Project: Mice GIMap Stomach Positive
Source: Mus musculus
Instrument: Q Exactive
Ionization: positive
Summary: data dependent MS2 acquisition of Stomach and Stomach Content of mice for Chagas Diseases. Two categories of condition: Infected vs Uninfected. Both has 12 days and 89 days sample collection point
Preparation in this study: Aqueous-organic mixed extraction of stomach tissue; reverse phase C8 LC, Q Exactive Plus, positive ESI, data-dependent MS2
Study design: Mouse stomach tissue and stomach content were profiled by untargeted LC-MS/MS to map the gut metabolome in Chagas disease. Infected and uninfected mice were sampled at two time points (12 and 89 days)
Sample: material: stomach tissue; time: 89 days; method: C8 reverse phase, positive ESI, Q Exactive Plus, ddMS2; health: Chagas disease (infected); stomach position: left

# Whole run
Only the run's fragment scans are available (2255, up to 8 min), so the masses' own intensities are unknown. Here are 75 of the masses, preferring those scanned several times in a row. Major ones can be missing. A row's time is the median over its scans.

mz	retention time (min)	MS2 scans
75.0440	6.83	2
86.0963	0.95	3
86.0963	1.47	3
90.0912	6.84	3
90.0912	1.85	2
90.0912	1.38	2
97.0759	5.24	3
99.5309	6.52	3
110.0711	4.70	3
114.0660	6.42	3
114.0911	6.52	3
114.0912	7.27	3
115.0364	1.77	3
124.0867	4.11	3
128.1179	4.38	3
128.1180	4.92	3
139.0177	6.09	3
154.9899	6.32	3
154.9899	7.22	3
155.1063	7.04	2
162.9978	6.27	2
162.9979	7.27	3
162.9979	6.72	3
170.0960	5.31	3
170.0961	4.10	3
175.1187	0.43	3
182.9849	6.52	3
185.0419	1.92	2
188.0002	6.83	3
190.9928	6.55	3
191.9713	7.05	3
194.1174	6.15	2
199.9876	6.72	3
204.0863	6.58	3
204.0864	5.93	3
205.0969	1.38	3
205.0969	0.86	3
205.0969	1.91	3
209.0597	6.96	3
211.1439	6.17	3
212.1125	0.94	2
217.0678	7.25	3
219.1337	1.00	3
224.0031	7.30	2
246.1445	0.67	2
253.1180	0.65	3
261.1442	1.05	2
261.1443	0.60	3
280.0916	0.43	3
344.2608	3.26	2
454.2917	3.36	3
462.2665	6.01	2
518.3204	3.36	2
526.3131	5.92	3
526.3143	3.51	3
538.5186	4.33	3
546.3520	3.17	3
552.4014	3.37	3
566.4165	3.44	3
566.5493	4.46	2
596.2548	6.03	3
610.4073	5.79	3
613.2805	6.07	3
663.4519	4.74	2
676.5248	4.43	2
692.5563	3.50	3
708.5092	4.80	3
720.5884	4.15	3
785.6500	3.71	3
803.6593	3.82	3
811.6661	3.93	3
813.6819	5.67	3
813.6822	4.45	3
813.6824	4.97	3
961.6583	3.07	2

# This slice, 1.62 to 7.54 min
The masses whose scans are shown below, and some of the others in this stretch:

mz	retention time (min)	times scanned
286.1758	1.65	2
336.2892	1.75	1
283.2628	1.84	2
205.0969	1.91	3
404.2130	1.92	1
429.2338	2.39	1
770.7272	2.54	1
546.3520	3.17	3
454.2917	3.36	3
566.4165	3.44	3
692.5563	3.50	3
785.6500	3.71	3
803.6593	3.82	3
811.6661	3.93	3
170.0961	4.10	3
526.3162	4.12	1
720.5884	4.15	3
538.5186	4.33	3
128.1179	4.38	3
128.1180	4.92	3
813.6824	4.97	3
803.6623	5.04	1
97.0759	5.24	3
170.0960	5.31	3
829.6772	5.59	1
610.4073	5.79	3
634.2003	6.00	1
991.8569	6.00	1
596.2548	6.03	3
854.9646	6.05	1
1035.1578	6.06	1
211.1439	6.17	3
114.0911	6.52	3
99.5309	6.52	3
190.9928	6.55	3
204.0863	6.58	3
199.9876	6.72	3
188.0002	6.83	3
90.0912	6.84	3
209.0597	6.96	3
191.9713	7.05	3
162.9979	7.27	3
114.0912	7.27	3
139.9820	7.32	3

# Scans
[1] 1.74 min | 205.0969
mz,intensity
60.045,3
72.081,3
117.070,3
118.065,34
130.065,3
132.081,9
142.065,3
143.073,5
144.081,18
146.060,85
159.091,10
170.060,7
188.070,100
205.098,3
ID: Putatively Tryptophan (C11H12N2O2, [M+H]+): NC(Cc1c[nH]c2ccccc12)C(=O)O.
Fragment ions: 117.070 C9H9+ loss of C2H4N2O2; 118.065 C8H8N+ from *c1c[nH]c2ccccc12; 130.065 C9H8N+ indolylmethyl (quinolinium); 132.081 C9H10N+ from *Cc1c[nH]c2ccccc12; 142.065 C10H8N+ loss of CH5NO2; 144.081 C10H10N+ loss of CH3NO2; 146.060 C9H8NO+ loss of C2H5NO; 159.091 C10H11N2+ tryptophan immonium; 170.060 C11H8NO+ loss of H2O + NH3; 188.070 C11H10NO2+ loss of NH3; 205.098 C11H13N2O2+ precursor

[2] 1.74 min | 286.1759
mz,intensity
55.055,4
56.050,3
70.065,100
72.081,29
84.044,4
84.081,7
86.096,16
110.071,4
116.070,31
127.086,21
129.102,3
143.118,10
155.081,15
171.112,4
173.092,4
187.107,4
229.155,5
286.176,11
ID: Likely formula C13H23N3O4 ([M+H]+, ion C13H24N3O4+). Estimated probability 0.98.
Chance of each structure for C13H23N3O4 [M+H]+: 0.16 Gly-Pro-Ile, CCC(C)C(NC(=O)C1CCCN1C(=O)CN)C(=O)O; 0.10 Gly-Pro-Leu, CC(C)CC(NC(=O)C1CCCN1C(=O)CN)C(=O)O; 0.74 other
Fragment ions: 70.065 C4H8N+; 72.081 C4H10N+; 84.081 C5H10N+; 86.096 C5H12N+; 116.070 C5H10NO2+; 127.086 C6H11N2O+; 143.118 C7H15N2O+; 155.081 C7H11N2O2+; 229.155 C11H21N2O3+ loss of C2H3NO; 286.176 C13H24N3O4+ precursor

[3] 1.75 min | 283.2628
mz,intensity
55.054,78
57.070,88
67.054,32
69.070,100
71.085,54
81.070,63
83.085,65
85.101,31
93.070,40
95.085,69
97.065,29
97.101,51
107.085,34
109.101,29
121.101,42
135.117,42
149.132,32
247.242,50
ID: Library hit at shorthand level: FA 18:1 | C18H34O2 | [M+H]+.
Fragment ions: 55.054 C4H7+; 57.070 C4H9+; 67.054 C5H7+; 69.070 C5H9+; 71.085 C5H11+; 81.070 C6H9+; 83.085 C6H11+; 85.101 C6H13+; 93.070 C7H9+; 95.085 C7H11+; 97.065 C6H9O+; 97.101 C7H13+; 107.085 C8H11+; 109.101 C8H13+; 121.101 C9H13+; 135.117 C10H15+; 149.132 C11H17+; 247.242 C18H31+ loss of 2 H2O

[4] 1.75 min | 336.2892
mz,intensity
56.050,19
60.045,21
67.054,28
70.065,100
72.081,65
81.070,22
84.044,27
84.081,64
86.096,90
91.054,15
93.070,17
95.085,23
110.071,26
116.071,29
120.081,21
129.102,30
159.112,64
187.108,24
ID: Tentative composition C21H38NO2+. This ion alone may not settle the call. Estimated probability 0.86.
Fragment ions: 56.050 C3H6N+; 60.045 C2H6NO+; 67.054 C5H7+; 70.065 C4H8N+; 72.081 C4H10N+; 81.070 C6H9+; 84.044 C4H6NO+; 84.081 C5H10N+; 86.096 C5H12N+; 91.054 C7H7+; 93.070 C7H9+; 95.085 C7H11+; 116.071 C5H10NO2+; 120.081 C8H10N+

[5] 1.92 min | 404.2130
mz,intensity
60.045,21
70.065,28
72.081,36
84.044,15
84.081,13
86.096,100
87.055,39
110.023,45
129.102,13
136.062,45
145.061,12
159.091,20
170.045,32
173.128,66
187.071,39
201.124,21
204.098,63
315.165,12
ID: Likely formula C16H29N5O7 ([M+H]+, ion C16H30N5O7+). Estimated probability 0.84.
Fragment ions: 60.045 C2H6NO+; 70.065 C4H8N+; 72.081 C4H10N+; 84.044 C4H6NO+; 84.081 C5H10N+; 86.096 C5H12N+; 87.055 C3H7N2O+; 110.023 C5H4NO2+; 129.102 C6H13N2O+; 136.062 C5H6N5+; 145.061 C5H9N2O3+; 159.091 C10H11N2+; 170.045 C7H8NO4+; 173.128 C8H17N2O2+; 187.071 C7H11N2O4+; 201.124 C9H17N2O3+; 204.098 C7H14N3O4+; 315.165 C13H23N4O5+ loss of C3H7NO2

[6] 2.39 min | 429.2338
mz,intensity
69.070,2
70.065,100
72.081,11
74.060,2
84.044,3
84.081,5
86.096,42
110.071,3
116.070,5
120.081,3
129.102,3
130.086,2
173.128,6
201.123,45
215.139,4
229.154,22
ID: Tentative composition C19H33N4O7+. This ion alone may not settle the call. Estimated probability 0.64.
Fragment ions: 70.065 C4H8N+; 72.081 C4H10N+; 84.081 C5H10N+; 86.096 C5H12N+; 116.070 C5H10NO2+; 173.128 C8H17N2O2+; 201.123 C9H17N2O3+; 229.154 C11H21N2O3+

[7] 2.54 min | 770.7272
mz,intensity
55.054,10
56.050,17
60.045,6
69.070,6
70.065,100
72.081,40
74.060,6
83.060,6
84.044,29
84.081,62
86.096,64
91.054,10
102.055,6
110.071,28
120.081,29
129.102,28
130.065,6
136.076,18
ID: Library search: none. Formula: undetermined. Low-mass fragments fit 136.076 C8H10NO+, 130.065 C9H8N+, 129.102 C6H13N2O+, 120.081 C8H10N+, 110.071 C5H8N3+, 102.055 C4H8NO2+, 91.054 C7H7+, 86.096 C5H12N+, 84.081 C5H10N+, 84.044 C4H6NO+, 83.060 C4H7N2+, 74.060 C3H8NO+, 72.081 C4H10N+, 70.065 C4H8N+, 69.070 C5H9+, 60.045 C2H6NO+, 56.050 C3H6N+, 55.054 C4H7+. Commonly read as 136.076 (tyrosine immonium), 120.081 (phenylalanine immonium), 110.071 (histidine immonium), though other structures fit.

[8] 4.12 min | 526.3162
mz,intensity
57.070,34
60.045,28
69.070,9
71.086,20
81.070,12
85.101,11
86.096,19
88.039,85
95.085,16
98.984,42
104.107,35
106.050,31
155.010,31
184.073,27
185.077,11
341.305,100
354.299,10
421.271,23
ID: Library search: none. Ranked ion formulas (unconfirmed): C26H49NNaO6S+ 0.18. Low-mass fragments fit 106.050 C3H8NO3+, 104.107 C5H14NO+, 95.085 C7H11+, 88.039 C3H6NO2+, 86.096 C5H12N+, 85.101 C6H13+, 81.070 C6H9+, 71.086 C5H11+, 69.070 C5H9+, 60.045 C2H6NO+, 57.070 C4H9+. Commonly read as 104.107 (choline), though other structures fit.

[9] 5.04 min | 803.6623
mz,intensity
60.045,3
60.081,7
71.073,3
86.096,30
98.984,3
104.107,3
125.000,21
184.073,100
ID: Tentative composition C45H92N2O7P+. This ion alone may not settle the call. Estimated probability 0.53.
Fragment ions: 60.081 C3H10N+; 86.096 C5H12N+; 125.000 C2H6O4P+; 184.073 C5H15NO4P+

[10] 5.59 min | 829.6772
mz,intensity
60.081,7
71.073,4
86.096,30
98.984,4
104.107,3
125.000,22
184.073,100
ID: Tentative composition C47H94N2O7P+. Estimated probability 0.64.
Fragment ions: 60.081 C3H10N+; 86.096 C5H12N+; 125.000 C2H6O4P+; 184.073 C5H15NO4P+

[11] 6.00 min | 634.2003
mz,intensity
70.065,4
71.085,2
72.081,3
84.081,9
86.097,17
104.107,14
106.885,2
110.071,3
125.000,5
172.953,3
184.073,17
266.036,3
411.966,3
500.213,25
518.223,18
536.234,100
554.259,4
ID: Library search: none. Formula: undetermined. Low-mass fragments fit 104.107 C5H14NO+, 86.097 C5H12N+, 84.081 C5H10N+.

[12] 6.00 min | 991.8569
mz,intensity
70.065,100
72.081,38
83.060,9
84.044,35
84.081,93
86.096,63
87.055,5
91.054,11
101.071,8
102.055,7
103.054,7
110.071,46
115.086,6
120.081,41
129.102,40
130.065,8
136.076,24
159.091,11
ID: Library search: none. Formula: undetermined. Low-mass fragments fit 159.091 C10H11N2+, 136.076 C8H10NO+, 130.065 C9H8N+, 129.102 C6H13N2O+, 120.081 C8H10N+, 115.086 C5H11N2O+, 110.071 C5H8N3+, 103.054 C8H7+, 102.055 C4H8NO2+, 101.071 C4H9N2O+, 91.054 C7H7+, 87.055 C3H7N2O+, 86.096 C5H12N+, 84.081 C5H10N+, 84.044 C4H6NO+, 83.060 C4H7N2+, 72.081 C4H10N+, 70.065 C4H8N+. Commonly read as 136.076 (tyrosine immonium), 120.081 (phenylalanine immonium), 110.071 (histidine immonium), though other structures fit.

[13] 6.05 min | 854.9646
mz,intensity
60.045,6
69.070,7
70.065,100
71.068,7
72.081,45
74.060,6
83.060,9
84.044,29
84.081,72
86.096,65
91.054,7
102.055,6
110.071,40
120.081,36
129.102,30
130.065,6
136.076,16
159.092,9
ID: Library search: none. Formula: undetermined. Low-mass fragments fit 159.092 C10H11N2+, 136.076 C8H10NO+, 130.065 C9H8N+, 129.102 C6H13N2O+, 120.081 C8H10N+, 110.071 C5H8N3+, 102.055 C4H8NO2+, 91.054 C7H7+, 86.096 C5H12N+, 84.081 C5H10N+, 84.044 C4H6NO+, 83.060 C4H7N2+, 74.060 C3H8NO+, 72.081 C4H10N+, 70.065 C4H8N+, 69.070 C5H9+, 60.045 C2H6NO+. Commonly read as 136.076 (tyrosine immonium), 120.081 (phenylalanine immonium), 110.071 (histidine immonium), though other structures fit.

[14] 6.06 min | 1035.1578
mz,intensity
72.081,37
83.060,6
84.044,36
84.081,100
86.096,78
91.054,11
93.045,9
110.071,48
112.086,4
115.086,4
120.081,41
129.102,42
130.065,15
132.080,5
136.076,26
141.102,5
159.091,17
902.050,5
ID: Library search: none. Formula: undetermined. Low-mass fragments fit 159.091 C10H11N2+, 141.102 C7H13N2O+, 136.076 C8H10NO+, 132.080 C9H10N+, 130.065 C9H8N+, 129.102 C6H13N2O+, 120.081 C8H10N+, 110.071 C5H8N3+, 93.045 C5H5N2+, 91.054 C7H7+, 86.096 C5H12N+, 84.081 C5H10N+, 84.044 C4H6NO+, 83.060 C4H7N2+, 72.081 C4H10N+. Commonly read as 159.091 (tryptophan immonium), 136.076 (tyrosine immonium), 130.065 (indole methylene), though other structures fit.

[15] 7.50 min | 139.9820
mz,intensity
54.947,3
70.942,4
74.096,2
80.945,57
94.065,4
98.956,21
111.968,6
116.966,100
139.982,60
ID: Likely inorganic or metal-containing ion. Estimated probability 0.80.

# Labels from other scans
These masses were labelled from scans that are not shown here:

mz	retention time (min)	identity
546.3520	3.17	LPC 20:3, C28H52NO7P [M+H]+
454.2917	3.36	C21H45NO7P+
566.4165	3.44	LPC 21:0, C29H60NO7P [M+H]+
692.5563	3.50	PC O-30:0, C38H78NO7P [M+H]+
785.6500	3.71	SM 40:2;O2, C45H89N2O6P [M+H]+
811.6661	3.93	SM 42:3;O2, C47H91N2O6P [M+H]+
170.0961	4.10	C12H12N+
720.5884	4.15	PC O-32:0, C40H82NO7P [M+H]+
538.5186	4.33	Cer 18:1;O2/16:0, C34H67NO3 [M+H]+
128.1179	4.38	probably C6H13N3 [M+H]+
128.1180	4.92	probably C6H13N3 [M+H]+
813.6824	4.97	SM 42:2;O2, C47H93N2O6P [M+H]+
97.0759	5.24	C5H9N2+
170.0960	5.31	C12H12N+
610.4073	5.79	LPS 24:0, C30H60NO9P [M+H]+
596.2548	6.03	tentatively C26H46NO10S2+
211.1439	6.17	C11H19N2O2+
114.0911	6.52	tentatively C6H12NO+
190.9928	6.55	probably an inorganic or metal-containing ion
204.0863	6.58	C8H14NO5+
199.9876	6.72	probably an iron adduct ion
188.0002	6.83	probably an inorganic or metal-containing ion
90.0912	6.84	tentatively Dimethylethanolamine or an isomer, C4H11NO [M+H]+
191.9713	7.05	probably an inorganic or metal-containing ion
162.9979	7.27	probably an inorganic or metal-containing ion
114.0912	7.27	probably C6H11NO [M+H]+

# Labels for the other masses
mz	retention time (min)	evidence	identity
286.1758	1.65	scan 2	probably C13H23N3O4 [M+H]+
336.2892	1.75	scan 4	tentatively C21H38NO2+
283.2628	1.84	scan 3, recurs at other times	putatively FA 18:1, C18H34O2 [M+H]+ (perhaps background, or a peak's tail)
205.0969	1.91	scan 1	putatively Tryptophan, C11H12N2O2 [M+H]+
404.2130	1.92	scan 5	probably C16H29N5O7 [M+H]+
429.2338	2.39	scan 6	tentatively C19H33N4O7+
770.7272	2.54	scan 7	not assigned
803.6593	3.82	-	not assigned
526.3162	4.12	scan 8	not assigned
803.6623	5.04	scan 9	tentatively C45H92N2O7P+
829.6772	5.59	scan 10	tentatively C47H94N2O7P+
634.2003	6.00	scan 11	not assigned
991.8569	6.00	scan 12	not assigned
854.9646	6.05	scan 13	not assigned
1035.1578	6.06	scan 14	not assigned
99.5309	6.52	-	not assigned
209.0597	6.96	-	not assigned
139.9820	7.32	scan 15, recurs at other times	probably an inorganic or metal-containing ion (perhaps background, or a peak's tail)